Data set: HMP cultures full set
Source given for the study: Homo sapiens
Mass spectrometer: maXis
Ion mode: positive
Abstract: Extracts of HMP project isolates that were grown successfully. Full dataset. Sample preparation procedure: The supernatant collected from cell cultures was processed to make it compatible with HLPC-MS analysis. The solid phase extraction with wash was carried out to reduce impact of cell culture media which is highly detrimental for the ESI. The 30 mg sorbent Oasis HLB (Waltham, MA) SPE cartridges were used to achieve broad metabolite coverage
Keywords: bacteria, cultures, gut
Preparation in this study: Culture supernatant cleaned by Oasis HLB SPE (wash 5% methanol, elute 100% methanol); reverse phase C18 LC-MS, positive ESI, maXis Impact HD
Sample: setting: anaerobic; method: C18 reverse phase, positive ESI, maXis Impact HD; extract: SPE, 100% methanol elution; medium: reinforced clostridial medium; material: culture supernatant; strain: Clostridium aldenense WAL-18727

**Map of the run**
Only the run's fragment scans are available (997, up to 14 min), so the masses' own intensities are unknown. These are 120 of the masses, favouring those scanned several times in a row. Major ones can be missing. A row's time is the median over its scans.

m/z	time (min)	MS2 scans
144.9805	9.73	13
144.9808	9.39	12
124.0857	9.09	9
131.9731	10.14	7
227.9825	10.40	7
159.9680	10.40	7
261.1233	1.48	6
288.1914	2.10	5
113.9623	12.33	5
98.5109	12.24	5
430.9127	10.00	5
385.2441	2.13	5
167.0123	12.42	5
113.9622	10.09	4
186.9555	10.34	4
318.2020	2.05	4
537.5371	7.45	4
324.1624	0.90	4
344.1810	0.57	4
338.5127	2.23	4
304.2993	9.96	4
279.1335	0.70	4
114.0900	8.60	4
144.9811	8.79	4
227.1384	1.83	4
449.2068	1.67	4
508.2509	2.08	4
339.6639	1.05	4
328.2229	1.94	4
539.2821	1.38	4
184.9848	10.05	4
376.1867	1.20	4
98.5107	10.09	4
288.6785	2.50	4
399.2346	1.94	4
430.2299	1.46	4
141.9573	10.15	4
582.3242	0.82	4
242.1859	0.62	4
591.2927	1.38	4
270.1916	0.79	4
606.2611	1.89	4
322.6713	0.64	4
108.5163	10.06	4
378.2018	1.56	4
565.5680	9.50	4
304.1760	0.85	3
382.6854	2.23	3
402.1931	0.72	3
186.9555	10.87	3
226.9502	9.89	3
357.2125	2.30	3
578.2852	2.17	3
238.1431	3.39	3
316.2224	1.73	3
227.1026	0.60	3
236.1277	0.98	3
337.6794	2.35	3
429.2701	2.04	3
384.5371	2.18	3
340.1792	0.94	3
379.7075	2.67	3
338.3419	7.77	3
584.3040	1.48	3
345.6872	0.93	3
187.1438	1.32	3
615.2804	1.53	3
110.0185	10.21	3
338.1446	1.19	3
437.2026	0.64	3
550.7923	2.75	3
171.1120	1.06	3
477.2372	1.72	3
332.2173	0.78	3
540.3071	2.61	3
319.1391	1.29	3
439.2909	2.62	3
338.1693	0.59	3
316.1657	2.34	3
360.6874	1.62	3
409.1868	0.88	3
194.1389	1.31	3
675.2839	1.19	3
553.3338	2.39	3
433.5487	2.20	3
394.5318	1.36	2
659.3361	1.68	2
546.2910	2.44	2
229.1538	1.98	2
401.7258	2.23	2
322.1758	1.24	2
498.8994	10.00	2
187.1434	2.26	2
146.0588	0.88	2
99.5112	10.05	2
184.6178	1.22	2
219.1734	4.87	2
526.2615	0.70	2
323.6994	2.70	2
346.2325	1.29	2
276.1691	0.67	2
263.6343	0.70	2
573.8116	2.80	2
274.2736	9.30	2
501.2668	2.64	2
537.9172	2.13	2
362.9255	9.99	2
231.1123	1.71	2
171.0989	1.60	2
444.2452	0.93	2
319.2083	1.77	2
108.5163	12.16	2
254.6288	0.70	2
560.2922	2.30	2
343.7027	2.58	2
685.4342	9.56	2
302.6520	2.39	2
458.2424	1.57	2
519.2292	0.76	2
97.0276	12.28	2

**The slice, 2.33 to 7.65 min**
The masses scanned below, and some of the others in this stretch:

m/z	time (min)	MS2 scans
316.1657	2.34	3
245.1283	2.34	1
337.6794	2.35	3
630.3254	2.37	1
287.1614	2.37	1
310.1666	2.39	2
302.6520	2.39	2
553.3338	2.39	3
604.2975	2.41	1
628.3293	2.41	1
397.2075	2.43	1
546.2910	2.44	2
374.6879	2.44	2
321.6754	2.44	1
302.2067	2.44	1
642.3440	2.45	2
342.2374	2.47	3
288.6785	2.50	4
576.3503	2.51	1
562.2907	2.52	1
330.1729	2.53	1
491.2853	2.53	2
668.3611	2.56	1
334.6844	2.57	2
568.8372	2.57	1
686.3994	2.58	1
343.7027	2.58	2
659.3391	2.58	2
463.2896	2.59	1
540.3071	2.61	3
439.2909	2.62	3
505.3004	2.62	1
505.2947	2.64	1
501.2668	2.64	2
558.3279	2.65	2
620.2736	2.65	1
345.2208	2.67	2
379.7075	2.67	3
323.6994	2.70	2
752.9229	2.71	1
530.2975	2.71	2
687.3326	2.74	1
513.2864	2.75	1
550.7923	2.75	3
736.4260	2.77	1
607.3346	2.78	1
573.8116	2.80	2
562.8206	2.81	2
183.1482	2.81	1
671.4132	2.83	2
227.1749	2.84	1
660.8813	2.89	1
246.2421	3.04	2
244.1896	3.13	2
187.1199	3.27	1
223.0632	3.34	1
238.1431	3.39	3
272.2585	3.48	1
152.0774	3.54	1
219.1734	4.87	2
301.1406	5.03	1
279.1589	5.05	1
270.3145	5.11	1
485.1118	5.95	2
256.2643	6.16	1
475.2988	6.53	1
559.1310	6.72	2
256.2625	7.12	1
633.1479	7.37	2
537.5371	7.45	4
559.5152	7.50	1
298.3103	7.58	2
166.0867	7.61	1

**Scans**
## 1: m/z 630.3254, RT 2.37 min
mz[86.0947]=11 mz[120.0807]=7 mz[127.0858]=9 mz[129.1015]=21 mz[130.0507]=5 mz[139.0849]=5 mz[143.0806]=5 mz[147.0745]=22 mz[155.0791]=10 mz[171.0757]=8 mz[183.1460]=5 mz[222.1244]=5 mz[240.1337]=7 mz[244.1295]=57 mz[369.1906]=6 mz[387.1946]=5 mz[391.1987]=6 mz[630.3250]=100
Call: Likely formula C30H43N7O8 ([M+H]+, ion C30H44N7O8+).
Ranked candidates for C30H43N7O8 [M+H]+: NCCCCC(NC(=O)C1CCC(=O)N1)C(=O)NC(Cc1ccccc1)C(=O)N1CCCC1C(=O)NC(CCC(N)=O)C(=O)O (in silico) (0.15); other (0.85)
Peaks: 120.0807 C8H10N+; 127.0858 C6H11N2O+; 129.1015 C6H13N2O+; 130.0507 C5H8NO3+; 143.0806 C6H11N2O2+; 155.0791 C5H9N5O+•; 171.0757 C7H11N2O3+; 240.1337 C11H18N3O3+; 630.3250 precursor

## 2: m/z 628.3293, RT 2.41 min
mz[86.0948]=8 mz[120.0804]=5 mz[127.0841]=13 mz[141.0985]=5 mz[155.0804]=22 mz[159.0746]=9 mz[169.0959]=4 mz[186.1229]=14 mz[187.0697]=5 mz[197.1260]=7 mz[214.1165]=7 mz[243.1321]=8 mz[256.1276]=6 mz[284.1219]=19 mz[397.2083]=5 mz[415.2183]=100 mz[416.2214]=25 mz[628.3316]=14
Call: Likely formula C27H45N7O10 ([M+H]+, ion C27H46N7O10+).
Ranked candidates for C27H45N7O10 [M+H]+: CCC(C)C(NC(=O)C(CCC(=O)O)NC(=O)CNC(=O)C1CCCN1C(=O)C(NC(=O)C(N)CC(N)=O)C(C)C)C(=O)O (in silico) (0.08); CC(C)CC(NC(=O)C(CCC(=O)O)NC(=O)CNC(=O)C1CCCN1C(=O)C(NC(=O)C(N)CC(N)=O)C(C)C)C(=O)O (in silico) (0.03); other (0.89)
Peaks: 120.0804 C8H10N+; 155.0804 C7H11N2O2+; 169.0959 C8H13N2O2+; 186.1229 C8H16N3O2+; 243.1321 C11H19N2O4+; 256.1276 C11H18N3O4+

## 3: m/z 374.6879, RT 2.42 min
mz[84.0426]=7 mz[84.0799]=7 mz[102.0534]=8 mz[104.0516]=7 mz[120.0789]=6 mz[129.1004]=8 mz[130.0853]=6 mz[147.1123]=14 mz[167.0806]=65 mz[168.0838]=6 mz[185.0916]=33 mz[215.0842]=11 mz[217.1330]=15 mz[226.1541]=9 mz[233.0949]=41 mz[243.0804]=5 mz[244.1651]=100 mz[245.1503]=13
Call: Small ions: 102.0534 C4H8NO2+, 84.0799 C5H10N+.

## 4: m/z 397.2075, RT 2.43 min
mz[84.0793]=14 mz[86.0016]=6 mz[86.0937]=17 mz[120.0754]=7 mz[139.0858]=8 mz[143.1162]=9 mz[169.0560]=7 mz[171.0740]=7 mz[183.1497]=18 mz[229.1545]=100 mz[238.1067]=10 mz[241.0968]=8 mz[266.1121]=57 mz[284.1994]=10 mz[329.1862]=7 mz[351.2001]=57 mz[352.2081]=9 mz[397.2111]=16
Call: Likely formula C18H28N4O6 ([M+H]+, ion C18H29N4O6+).
Peaks: 84.0793 C5H10N+; 120.0754 C3H10N3O2+; 139.0858 C7H11N2O+; 183.1497 C10H19N2O+; 229.1545 C11H21N2O3+; 238.1067 C12H16NO4+; 266.1121 C12H16N3O4+; 351.2001 C17H27N4O4+ loss of CH2O2; 397.2111 precursor

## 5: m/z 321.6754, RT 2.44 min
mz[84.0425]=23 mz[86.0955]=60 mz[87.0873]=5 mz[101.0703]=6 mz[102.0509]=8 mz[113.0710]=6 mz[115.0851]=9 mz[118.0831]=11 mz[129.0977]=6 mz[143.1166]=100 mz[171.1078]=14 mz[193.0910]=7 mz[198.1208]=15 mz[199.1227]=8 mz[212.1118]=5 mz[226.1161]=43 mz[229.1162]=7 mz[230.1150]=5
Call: Small ions: 115.0851 C5H11N2O+, 113.0710 C5H9N2O+, 101.0703 C4H9N2O+, 86.0955 C5H12N+. Commonly read as 86.0955 (leucine or isoleucine immonium), though other structures fit.

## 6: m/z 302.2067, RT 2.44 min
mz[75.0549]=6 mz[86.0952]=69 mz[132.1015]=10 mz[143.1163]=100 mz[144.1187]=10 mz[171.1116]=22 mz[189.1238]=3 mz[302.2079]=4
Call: Likely formula C14H27N3O4 ([M+H]+, ion C14H28N3O4+).
Ranked candidates for C14H27N3O4 [M+H]+: Gly-Ile-Ile, CCC(C)C(NC(=O)C(NC(=O)CN)C(C)CC)C(=O)O (0.17); Gly-Leu-Ile, CCC(C)C(NC(=O)C(CC(C)C)NC(=O)CN)C(=O)O (0.05); Gly-Ile-Leu, CCC(C)C(NC(=O)CN)C(=O)NC(CC(C)C)C(=O)O (0.04); other (0.74)
Peaks: 75.0549 C2H7N2O+; 86.0952 C5H12N+; 132.1015 C6H14NO2+; 143.1163 C7H15N2O+; 171.1116 C8H15N2O2+; 302.2079 precursor

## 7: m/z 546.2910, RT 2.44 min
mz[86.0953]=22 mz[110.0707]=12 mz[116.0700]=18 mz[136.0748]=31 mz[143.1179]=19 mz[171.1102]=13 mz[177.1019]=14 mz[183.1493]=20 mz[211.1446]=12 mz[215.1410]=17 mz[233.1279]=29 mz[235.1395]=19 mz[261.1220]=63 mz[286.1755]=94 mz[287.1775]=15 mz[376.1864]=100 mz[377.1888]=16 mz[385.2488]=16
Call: Likely formula C27H39N5O7 ([M+H]+, ion C27H40N5O7+). Likely class: Polypeptides.
Peaks: 86.0953 C5H12N+; 110.0707 C5H8N3+; 116.0700 C5H10NO2+; 136.0748 C8H10NO+; 143.1179 C7H15N2O+; 177.1019 C10H13N2O+; 183.1493 C10H19N2O+; 211.1446 C11H19N2O2+; 233.1279 C13H17N2O2+; 235.1395 C8H19N4O4+; 261.1220 C14H17N2O3+; 286.1755 C13H24N3O4+; 376.1864 C19H26N3O5+; 385.2488 C23H33N2O3+

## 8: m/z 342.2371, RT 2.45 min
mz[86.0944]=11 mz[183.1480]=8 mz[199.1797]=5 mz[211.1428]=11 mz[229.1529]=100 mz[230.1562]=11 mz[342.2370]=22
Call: Putatively diprotin A (C17H31N3O4, [M+H]+): CCC(C)C(N)C(=O)N1CCCC1C(=O)NC(C(=O)O)C(C)CC Stereochemistry is not determined. Belongs to Carboxylic acids and derivatives.
Peaks: 183.1480 C10H19N2O+; 211.1428 C11H19N2O2+; 229.1529 C11H21N2O3+; 342.2370 precursor

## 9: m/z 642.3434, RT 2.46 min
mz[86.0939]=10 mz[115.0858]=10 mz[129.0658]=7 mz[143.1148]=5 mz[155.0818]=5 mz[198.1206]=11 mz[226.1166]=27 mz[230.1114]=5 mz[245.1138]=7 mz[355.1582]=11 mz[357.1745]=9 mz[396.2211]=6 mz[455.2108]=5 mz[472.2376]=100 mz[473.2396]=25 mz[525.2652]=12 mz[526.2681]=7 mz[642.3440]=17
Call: Likely formula C28H47N7O10 ([M+H]+, ion C28H48N7O10+).
Peaks: 115.0858 C5H11N2O+; 129.0658 C5H9N2O2+; 155.0818 C7H11N2O2+; 526.2681 C27H36N5O6+; 642.3440 precursor

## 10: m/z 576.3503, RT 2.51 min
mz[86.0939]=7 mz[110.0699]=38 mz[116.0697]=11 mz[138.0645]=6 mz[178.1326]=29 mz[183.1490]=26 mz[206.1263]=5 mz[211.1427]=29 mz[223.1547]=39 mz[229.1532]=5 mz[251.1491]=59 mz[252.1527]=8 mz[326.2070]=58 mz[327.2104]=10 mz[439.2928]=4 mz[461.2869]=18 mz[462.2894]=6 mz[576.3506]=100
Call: Likely formula C28H45N7O6 ([M+H]+, ion C28H46N7O6+). Likely class: Polypeptides.
Ranked candidates for C28H45N7O6 [M+H]+: CC(C)CC(NC(=O)C1CCCN1C(=O)C(CC(C)C)NC(=O)C(N)Cc1cnc[nH]1)C(=O)N1CCCC1C(=O)O (0.13); CCC(C)C(NC(=O)C1CCCN1C(=O)C(NC(=O)C(N)Cc1cnc[nH]1)C(C)CC)C(=O)N1CCCC1C(=O)O (in silico) (0.04); CCC(C)C(NC(=O)C(N)Cc1cnc[nH]1)C(=O)N1CCCC1C(=O)NC(CC(C)C)C(=O)N1CCCC1C(=O)O (in silico) (0.03); other (0.80)
Peaks: 110.0699 C5H8N3+; 116.0697 C5H10NO2+; 178.1326 C10H16N3+; 183.1490 C10H19N2O+; 211.1427 C11H19N2O2+; 229.1532 C11H21N2O3+; 576.3506 precursor

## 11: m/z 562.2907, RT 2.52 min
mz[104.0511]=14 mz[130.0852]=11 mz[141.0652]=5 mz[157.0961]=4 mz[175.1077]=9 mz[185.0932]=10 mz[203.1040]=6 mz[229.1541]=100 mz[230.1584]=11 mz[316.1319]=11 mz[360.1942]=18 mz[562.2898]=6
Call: Likely formula C24H43N5O8S ([M+H]+, ion C24H44N5O8S+).
Peaks: 130.0852 C6H12NO2+; 141.0652 C6H9N2O2+; 175.1077 C7H15N2O3+; 185.0932 C11H11N3+•; 229.1541 C11H21N2O3+; 316.1319 C13H22N3O4S+; 360.1942 C16H30N3O4S+

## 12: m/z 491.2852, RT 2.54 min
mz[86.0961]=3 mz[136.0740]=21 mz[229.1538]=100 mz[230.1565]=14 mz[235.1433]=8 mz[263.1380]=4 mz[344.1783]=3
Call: Likely formula C25H38N4O6 ([M+H]+, ion C25H39N4O6+). Likely class: Carboxylic acids and derivatives.
Ranked candidates for C25H38N4O6 [M+H]+: tyrosyl-l-valyl-l-prolyl-l-leucine, CC(C)CC(NC(=O)C1CCCN1C(=O)C(NC(=O)C(N)Cc1ccc(O)cc1)C(C)C)C(=O)O (0.46); CCC(C)C(NC(=O)C1CCCN1C(=O)C(NC(=O)C(N)Cc1ccc(O)cc1)C(C)C)C(=O)O (in silico) (0.09); other (0.45)
Peaks: 136.0740 C6H8N4+•; 229.1538 C11H21N2O3+; 235.1433 C13H19N2O2+

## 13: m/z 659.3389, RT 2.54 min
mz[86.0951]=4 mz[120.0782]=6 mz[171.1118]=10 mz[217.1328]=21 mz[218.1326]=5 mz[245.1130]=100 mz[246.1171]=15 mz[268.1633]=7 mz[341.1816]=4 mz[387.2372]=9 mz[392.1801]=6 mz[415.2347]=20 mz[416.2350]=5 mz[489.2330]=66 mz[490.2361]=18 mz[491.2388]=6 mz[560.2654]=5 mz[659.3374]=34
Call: [M+H]+ of C32H46N6O9; probably CC(NC(=O)C(N)C(C)C)C(=O)N1CCCC1C(=O)NC(Cc1ccccc1)C(=O)N1CCCC1C(=O)NC(CCC(=O)O)C(=O)O or a near isomer. Likely class: Carboxylic acids and derivatives.
Peaks: 86.0951 C5H12N+; 171.1118 C8H15N2O2+; 217.1328 C13H17N2O+; 392.1801 C19H26N3O6+; 489.2330 C24H33N4O7+; 659.3374 precursor

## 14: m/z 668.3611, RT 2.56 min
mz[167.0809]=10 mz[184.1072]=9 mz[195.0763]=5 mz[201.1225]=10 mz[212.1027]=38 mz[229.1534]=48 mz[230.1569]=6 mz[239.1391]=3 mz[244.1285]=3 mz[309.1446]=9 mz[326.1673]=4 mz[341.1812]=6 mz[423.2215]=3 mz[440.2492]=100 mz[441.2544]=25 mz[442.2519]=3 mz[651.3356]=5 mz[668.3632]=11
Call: Likely formula C30H49N7O10 ([M+H]+, ion C30H50N7O10+). Likely class: Peptidomimetics.
Peaks: 167.0809 C8H11N2O2+; 184.1072 C8H14N3O2+; 195.0763 C9H11N2O3+; 201.1225 C9H17N2O3+; 212.1027 C9H14N3O3+; 229.1534 C11H21N2O3+; 651.3356 C30H47N6O10+ loss of NH3; 668.3632 precursor

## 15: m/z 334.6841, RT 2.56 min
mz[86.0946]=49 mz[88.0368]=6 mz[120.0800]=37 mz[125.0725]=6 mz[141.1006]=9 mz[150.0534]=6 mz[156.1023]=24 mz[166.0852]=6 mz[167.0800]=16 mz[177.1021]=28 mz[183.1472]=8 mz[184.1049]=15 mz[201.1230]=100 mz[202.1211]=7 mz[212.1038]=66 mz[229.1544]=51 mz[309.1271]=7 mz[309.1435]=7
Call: Small ions: 120.0800 C8H10N+. Commonly read as 120.0800 (phenylalanine immonium), though other structures fit.

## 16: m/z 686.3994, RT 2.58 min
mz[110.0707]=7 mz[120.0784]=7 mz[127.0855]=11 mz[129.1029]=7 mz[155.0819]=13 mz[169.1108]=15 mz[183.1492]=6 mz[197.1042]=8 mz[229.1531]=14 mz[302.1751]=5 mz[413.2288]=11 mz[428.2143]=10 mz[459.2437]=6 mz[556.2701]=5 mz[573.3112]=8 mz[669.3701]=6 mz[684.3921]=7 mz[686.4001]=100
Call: Ion formula probably C33H52N9O7+.
Ranked candidates for C33H51N9O7 [M+H]+: CCC(C)C(NC(=O)C1CCCN1C(=O)C(Cc1ccccc1)NC(=O)C1CCCN1C(=O)CNC(=O)C(N)CCCNC(=N)N)C(=O)O (0.20); CC(C)C(NC(=O)C(Cc1ccccc1)NC(=O)C(NC(=O)C(CCCCN)NC(=O)C(Cc1cnc[nH]1)NC(=O)CN)C(C)C)C(=O)O (0.04); other (0.76)
Peaks: 110.0707 C5H8N3+; 127.0855 C6H11N2O+; 129.1029 C6H13N2O+; 155.0819 C7H11N2O2+; 183.1492 C10H19N2O+; 229.1531 C11H21N2O3+; 459.2437 C21H31N8O4+; 556.2701 C26H36N8O6+•; 573.3112 C27H41N8O6+; 669.3701 C33H49N8O7+ loss of NH3; 686.4001 precursor

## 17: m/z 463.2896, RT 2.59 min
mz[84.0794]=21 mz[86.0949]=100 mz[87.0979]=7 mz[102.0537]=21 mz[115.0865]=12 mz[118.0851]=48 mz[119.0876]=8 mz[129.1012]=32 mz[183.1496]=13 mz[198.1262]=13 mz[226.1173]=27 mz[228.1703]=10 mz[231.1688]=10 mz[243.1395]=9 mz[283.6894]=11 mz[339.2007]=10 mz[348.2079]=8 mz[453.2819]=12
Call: Small ions: 118.0851 C5H12NO2+, 115.0865 C5H11N2O+, 102.0537 C4H8NO2+, 84.0794 C5H10N+. Commonly read as 84.0794 (lysine or pipecolate immonium), though other structures fit.

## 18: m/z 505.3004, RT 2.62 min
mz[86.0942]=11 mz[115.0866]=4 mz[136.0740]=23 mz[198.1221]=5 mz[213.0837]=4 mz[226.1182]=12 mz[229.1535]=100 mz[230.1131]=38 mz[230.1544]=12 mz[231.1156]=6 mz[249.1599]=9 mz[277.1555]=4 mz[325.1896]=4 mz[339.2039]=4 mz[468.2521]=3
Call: Likely formula C26H40N4O6 ([M+H]+, ion C26H41N4O6+).
Peaks: 198.1221 C9H16N3O2+; 226.1182 C10H16N3O3+; 229.1535 C11H21N2O3+; 230.1131 C9H16N3O4+; 249.1599 C14H21N2O2+; 277.1555 C15H21N2O3+

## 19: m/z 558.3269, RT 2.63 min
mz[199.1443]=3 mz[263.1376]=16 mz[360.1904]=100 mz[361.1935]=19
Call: [M+H]+ of C29H43N5O6; probably CC(C)C(N)C(=O)NC(C(=O)N1CCCC1C(=O)N1CCCC1C(=O)NC(Cc1ccccc1)C(=O)O)C(C)C or a near isomer. Likely class: Polypeptides.
Peaks: 263.1376 C14H19N2O3+; 360.1904 C19H26N3O4+

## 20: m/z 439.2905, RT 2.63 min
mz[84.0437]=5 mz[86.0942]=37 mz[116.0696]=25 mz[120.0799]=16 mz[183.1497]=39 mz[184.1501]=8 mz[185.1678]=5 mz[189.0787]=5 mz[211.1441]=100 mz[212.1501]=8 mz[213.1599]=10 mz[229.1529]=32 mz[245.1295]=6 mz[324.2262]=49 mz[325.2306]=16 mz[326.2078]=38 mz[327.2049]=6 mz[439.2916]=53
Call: Likely formula C22H38N4O5 ([M+H]+, ion C22H39N4O5+). Likely class: Polypeptides.
Ranked candidates for C22H38N4O5 [M+H]+: CC(C)CC(N)C(=O)N1CCCC1C(=O)NC(CC(C)C)C(=O)N1CCCC1C(=O)O (in silico) (0.07); CCC(C)C(N)C(=O)N1CCCC1C(=O)NC(CC(C)C)C(=O)N1CCCC1C(=O)O (in silico) (0.04); CCC(C)C(NC(=O)C1CCCN1C(=O)C(N)CC(C)C)C(=O)N1CCCC1C(=O)O (in silico) (0.03); other (0.86)
Peaks: 84.0437 C4H6NO+; 116.0696 C5H10NO2+; 120.0799 C8H10N+; 183.1497 C10H19N2O+; 211.1441 C11H19N2O2+; 213.1599 C11H21N2O2+; 229.1529 C11H21N2O3+; 324.2262 C17H30N3O3+; 327.2049 C20H27N2O2+; 439.2916 precursor

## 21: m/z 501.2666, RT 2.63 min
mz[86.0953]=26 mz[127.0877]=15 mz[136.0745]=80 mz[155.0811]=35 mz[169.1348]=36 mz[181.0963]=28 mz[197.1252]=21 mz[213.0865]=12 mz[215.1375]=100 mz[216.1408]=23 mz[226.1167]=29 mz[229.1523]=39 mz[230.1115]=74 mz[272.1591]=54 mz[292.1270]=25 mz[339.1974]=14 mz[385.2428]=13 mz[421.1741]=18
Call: Ion formula probably C21H37N6O8+. The call may need more than this one scan.
Peaks: 86.0953 C5H12N+; 136.0745 C8H10NO+; 155.0811 C7H11N2O2+; 181.0963 C9H13N2O2+; 197.1252 C5H17N4O4+; 215.1375 C10H19N2O3+; 272.1591 C12H22N3O4+; 339.1974 C11H27N6O6+; 385.2428 C18H33N4O5+

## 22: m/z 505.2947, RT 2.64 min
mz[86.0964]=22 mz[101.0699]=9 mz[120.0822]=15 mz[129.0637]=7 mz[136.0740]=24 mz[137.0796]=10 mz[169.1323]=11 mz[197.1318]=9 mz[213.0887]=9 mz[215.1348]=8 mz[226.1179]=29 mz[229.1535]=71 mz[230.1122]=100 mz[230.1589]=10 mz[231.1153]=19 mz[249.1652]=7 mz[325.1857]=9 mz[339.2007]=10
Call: Small ions: 101.0699 C4H9N2O+, 86.0964 C5H12N+. Commonly read as 86.0964 (leucine or isoleucine immonium), though other structures fit.

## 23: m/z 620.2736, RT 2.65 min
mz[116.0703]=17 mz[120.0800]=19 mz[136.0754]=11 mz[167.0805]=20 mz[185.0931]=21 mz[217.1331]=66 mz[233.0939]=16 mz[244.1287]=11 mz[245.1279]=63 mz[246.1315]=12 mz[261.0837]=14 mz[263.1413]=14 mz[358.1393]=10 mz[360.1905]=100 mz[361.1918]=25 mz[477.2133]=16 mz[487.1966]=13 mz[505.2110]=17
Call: Likely formula C29H41N5O8S ([M+H]+, ion C29H42N5O8S+). Likely class: Polypeptides.
Ranked candidates for C29H41N5O8S [M+H]+: CSCCC(NC(=O)C(N)CCC(=O)O)C(=O)N1CCCC1C(=O)NC(Cc1ccccc1)C(=O)N1CCCC1C(=O)O (in silico) (0.23); other (0.77)
Peaks: 116.0703 C5H10NO2+; 120.0800 C8H10N+; 136.0754 C8H10NO+; 167.0805 C8H11N2O2+; 185.0931 C11H11N3+•; 217.1331 C13H17N2O+; 244.1287 C10H18N3O4+; 245.1279 C14H17N2O2+; 505.2110 C24H33N4O6S+

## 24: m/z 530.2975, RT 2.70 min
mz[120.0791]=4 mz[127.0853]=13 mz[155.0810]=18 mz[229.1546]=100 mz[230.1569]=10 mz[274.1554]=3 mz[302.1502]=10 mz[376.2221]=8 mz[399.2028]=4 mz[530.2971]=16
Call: Likely formula C27H39N5O6 ([M+H]+, ion C27H40N5O6+). Likely class: Polypeptides.
Ranked candidates for C27H39N5O6 [M+H]+: CCC(C)C(NC(=O)C1CCCN1C(=O)C(Cc1ccccc1)NC(=O)C1CCCN1C(=O)CN)C(=O)O (0.49); CC(C)CC(NC(=O)C1CCCN1C(=O)C(Cc1ccccc1)NC(=O)C1CCCN1C(=O)CN)C(=O)O (0.21); other (0.30)
Peaks: 127.0853 C6H11N2O+; 155.0810 C7H11N2O2+; 229.1546 C11H21N2O3+; 302.1502 C16H20N3O3+; 376.2221 C20H30N3O4+; 530.2971 precursor

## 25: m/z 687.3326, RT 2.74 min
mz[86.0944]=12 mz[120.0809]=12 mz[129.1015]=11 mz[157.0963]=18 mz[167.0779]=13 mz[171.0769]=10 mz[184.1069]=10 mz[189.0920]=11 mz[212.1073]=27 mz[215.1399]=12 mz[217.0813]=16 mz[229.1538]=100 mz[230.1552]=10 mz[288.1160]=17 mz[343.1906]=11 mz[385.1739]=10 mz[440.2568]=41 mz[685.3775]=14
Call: Small ions: 120.0809 C8H10N+.

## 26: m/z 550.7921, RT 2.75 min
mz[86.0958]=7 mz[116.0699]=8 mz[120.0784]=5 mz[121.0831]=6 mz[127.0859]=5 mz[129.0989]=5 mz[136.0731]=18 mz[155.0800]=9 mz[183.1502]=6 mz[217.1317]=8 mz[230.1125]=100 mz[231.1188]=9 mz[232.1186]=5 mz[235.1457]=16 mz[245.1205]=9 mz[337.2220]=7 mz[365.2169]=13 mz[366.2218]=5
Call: Small ions: 116.0699 C5H10NO2+, 86.0958 C5H12N+.

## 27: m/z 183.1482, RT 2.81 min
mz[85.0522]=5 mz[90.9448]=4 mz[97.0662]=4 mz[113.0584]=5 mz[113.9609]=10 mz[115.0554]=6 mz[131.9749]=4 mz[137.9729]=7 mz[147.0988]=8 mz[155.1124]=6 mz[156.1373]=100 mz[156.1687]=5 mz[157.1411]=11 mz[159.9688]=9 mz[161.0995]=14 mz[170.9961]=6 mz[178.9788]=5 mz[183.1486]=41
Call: Ion formula C10H19N2O+; adduct and structure open. May be an in-source fragment.
Peaks: 156.1373 C9H18NO+ loss of HCN; 183.1486 precursor

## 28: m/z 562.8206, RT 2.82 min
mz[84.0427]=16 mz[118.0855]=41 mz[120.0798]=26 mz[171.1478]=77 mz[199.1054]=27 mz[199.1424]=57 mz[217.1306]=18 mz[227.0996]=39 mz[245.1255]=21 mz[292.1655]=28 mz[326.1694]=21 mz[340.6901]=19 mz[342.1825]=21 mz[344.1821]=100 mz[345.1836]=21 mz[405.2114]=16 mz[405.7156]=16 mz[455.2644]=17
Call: Small ions: 118.0855 C5H12NO2+.

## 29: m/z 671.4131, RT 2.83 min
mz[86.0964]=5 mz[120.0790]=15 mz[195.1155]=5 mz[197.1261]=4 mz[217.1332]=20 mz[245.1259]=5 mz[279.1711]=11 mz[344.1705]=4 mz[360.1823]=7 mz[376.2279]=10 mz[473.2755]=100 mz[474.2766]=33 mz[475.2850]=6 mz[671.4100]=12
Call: [M+H]+ of C35H54N6O7; a weak lead is CC(C)CC(NC(=O)C(Cc1ccccc1)NC(=O)C1CCCN1C(=O)C1CCCN1C(=O)C(NC(=O)C(N)C(C)C)C(C)C)C(=O)O or something close to it. Likely class: Polypeptides.
Peaks: 86.0964 C5H12N+; 195.1155 C15H15+; 217.1332 C13H17N2O+; 279.1711 C15H23N2O3+; 376.2279 C25H30NO2+; 473.2755 C25H37N4O5+; 671.4100 precursor

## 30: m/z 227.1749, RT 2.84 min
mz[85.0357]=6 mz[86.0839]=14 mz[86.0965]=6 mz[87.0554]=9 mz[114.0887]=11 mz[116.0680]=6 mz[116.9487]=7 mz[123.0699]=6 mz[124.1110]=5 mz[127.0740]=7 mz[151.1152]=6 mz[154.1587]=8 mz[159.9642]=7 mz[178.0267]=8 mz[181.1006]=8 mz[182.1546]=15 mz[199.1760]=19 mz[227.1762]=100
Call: Ion formula C12H23N2O2+; adduct and structure open. A better scan would help confirm this.

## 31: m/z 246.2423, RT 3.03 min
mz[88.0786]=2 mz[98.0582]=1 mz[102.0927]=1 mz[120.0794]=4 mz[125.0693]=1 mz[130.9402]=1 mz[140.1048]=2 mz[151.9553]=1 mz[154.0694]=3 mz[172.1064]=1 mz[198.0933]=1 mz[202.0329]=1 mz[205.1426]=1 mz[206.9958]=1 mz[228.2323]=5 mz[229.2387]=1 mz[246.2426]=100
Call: Likely formula C14H31NO2 ([M+H]+, ion C14H32NO2+).

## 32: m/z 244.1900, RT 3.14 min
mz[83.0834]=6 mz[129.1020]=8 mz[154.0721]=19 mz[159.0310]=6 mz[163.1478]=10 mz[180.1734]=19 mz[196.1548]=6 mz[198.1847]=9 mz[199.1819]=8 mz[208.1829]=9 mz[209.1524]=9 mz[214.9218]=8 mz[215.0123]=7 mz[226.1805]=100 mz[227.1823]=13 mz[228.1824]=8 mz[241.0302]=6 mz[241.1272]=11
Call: Likely formula C13H25NO3 ([M+H]+, ion C13H26NO3+).
Peaks: 163.1478 C12H19+; 180.1734 C12H22N+ loss of CH2O2 + H2O; 198.1847 C12H24NO+ loss of CH2O2; 209.1524 C13H21O2+ loss of H2O + NH3; 226.1805 C13H24NO2+ loss of H2O

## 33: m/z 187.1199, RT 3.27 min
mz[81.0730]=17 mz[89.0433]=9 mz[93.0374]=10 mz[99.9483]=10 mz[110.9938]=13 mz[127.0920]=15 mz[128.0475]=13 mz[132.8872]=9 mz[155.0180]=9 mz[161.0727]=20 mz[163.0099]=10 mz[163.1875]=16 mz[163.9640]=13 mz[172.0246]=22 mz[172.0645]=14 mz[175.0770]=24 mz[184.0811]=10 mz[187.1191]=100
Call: Ion formula probably C10H16N2Na+. Another ion of the same compound would help confirm this. Much of the strong signal is not assigned to this ion.

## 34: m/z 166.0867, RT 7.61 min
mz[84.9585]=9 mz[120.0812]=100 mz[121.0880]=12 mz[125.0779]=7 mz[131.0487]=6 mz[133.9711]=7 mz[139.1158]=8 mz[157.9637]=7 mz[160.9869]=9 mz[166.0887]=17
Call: Likely formula C9H11NO2 ([M+H]+, ion C9H12NO2+).
Ranked candidates for C9H11NO2 [M+H]+: Phenylalanine, NC(Cc1ccccc1)C(=O)O (0.47); O=C(O)C1CCC2=C1NCC=C2 (0.03); other (0.50)
Peaks: 120.0812 C8H10N+ loss of CH2O2; 121.0880 C8H11N+•; 131.0487 C9H7O+ loss of H2O + NH3

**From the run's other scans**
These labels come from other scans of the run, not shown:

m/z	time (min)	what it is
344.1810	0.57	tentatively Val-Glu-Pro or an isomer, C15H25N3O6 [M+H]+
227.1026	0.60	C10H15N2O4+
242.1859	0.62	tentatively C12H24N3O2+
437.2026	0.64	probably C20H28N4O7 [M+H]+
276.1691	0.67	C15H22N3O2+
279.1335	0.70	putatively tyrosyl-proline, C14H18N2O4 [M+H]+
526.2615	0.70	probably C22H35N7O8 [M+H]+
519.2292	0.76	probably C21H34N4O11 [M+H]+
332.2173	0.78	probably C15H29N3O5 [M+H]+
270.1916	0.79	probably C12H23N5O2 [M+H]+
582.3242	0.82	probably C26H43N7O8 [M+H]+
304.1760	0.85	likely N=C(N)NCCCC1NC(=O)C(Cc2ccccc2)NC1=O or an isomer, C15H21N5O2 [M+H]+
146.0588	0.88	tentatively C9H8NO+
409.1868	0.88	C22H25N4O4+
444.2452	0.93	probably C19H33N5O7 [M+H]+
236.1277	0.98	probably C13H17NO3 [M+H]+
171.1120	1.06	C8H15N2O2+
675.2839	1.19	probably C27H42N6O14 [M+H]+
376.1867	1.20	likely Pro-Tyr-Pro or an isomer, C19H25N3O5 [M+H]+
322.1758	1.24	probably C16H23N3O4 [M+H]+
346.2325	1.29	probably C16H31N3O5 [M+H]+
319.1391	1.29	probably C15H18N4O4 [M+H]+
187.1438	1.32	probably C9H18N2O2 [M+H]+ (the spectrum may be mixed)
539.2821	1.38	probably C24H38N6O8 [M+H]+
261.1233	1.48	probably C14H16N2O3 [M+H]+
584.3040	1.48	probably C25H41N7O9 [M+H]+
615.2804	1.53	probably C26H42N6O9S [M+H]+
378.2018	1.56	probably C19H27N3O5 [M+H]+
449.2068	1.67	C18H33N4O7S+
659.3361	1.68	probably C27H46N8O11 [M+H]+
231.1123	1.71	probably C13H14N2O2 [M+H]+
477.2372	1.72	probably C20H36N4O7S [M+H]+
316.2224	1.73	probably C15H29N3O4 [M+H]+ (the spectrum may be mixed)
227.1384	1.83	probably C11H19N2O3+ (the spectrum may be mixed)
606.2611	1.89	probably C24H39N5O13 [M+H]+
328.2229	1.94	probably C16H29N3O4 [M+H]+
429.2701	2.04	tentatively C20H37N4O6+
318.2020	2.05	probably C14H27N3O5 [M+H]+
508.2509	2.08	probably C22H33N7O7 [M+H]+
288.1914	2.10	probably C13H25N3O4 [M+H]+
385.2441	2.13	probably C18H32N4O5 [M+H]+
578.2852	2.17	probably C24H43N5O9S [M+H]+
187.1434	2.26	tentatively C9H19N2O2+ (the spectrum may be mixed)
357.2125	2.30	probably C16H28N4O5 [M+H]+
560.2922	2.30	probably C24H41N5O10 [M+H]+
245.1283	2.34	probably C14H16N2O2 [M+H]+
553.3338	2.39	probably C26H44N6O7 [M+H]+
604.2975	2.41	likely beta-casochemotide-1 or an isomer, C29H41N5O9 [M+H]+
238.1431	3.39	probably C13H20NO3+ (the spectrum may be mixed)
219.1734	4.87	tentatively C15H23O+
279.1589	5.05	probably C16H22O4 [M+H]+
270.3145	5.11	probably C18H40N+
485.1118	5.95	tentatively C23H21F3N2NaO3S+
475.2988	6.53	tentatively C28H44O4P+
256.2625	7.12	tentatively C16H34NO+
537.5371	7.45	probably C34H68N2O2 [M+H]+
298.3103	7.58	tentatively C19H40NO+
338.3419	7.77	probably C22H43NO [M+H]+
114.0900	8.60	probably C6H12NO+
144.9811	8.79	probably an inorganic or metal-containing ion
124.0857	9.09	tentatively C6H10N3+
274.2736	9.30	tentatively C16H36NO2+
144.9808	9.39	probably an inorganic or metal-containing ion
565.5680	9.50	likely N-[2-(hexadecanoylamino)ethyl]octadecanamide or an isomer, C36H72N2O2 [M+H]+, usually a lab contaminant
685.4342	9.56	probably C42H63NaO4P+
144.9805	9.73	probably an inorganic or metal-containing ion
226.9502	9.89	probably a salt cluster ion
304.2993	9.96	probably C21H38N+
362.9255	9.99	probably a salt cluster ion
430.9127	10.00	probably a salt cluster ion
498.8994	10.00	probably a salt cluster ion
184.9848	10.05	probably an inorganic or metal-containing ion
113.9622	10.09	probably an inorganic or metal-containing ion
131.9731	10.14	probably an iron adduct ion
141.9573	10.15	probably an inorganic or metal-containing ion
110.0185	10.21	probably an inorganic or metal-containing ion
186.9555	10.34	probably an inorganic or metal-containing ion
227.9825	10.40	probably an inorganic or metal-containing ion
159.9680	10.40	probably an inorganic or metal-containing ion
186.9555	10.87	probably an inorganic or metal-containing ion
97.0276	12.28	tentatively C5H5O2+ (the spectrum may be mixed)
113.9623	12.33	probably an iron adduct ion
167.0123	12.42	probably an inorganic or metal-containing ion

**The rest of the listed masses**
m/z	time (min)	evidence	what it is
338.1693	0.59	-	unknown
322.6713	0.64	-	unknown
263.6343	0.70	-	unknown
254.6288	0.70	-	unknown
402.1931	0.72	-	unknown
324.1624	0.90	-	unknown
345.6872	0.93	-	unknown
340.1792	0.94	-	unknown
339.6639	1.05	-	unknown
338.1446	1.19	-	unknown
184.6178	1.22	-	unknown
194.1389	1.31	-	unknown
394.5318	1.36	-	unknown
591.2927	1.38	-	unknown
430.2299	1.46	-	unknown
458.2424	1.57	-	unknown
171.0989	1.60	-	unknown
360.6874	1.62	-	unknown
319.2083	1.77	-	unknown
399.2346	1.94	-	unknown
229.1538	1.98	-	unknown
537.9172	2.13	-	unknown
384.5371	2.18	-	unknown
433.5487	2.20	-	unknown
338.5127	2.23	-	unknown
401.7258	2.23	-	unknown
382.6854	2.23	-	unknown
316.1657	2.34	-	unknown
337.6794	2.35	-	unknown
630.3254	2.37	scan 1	probably C30H43N7O8 [M+H]+
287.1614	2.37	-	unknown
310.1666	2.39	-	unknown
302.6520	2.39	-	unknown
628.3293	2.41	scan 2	probably C27H45N7O10 [M+H]+
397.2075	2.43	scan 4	probably C18H28N4O6 [M+H]+
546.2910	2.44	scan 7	probably C27H39N5O7 [M+H]+
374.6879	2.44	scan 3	unknown
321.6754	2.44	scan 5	unknown
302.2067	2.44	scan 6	probably C14H27N3O4 [M+H]+
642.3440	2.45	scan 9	probably C28H47N7O10 [M+H]+
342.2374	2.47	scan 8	putatively diprotin A or an isomer, C17H31N3O4 [M+H]+
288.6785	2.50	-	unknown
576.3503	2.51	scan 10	probably C28H45N7O6 [M+H]+
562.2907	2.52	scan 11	probably C24H43N5O8S [M+H]+
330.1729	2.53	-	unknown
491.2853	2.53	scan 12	probably C25H38N4O6 [M+H]+
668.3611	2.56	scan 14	probably C30H49N7O10 [M+H]+
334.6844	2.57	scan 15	unknown
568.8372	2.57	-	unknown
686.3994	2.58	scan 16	tentatively C33H52N9O7+
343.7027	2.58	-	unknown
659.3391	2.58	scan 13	likely CC(NC(=O)C(N)C(C)C)C(=O)N1CCCC1C(=O)NC(Cc1ccccc1)C(=O)N1CCCC1C(=O)NC(CCC(=O)O)C(=O)O or an isomer, C32H46N6O9 [M+H]+
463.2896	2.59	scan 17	unknown
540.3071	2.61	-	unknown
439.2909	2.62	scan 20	probably C22H38N4O5 [M+H]+
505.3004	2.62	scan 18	probably C26H40N4O6 [M+H]+
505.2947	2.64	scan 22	unknown
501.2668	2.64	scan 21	tentatively C21H37N6O8+
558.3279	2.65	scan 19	likely CC(C)C(N)C(=O)NC(C(=O)N1CCCC1C(=O)N1CCCC1C(=O)NC(Cc1ccccc1)C(=O)O)C(C)C or an isomer, C29H43N5O6 [M+H]+
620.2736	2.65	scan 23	probably C29H41N5O8S [M+H]+
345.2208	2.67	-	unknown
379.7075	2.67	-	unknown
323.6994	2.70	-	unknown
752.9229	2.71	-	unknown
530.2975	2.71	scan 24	probably C27H39N5O6 [M+H]+
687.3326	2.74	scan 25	unknown
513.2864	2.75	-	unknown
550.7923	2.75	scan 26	unknown
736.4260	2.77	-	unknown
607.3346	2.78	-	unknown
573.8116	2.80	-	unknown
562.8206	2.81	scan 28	unknown
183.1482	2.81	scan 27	C10H19N2O+
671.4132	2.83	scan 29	tentatively CC(C)CC(NC(=O)C(Cc1ccccc1)NC(=O)C1CCCN1C(=O)C1CCCN1C(=O)C(NC(=O)C(N)C(C)C)C(C)C)C(=O)O or an isomer, C35H54N6O7 [M+H]+
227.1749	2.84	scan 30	probably C12H23N2O2+
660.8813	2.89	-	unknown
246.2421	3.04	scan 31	probably C14H31NO2 [M+H]+
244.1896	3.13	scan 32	probably C13H25NO3 [M+H]+
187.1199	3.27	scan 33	tentatively C10H16N2Na+ (the spectrum may be mixed)
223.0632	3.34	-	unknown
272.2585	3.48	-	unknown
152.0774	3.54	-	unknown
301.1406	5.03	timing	probably [M+Na]+ of the molecule that gives 279.1589 (C16H22O4)
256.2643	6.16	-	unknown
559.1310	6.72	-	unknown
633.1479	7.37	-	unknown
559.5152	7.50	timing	probably [M+Na]+ of the molecule that gives 537.5371 (C34H68N2O2)
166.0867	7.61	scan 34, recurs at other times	probably C9H11NO2 [M+H]+ (perhaps background, or a peak's tail)
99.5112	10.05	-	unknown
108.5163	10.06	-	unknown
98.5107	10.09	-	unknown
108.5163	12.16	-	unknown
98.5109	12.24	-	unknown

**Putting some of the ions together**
- At 5.05 min, 2 masses probably come from one molecule, C16H22O4: 279.1589 [M+H]+ and 301.1406 [M+Na]+.
- At 7.45 min, 2 masses probably come from one molecule, C34H68N2O2: 537.5371 [M+H]+ and 559.5152 [M+Na]+.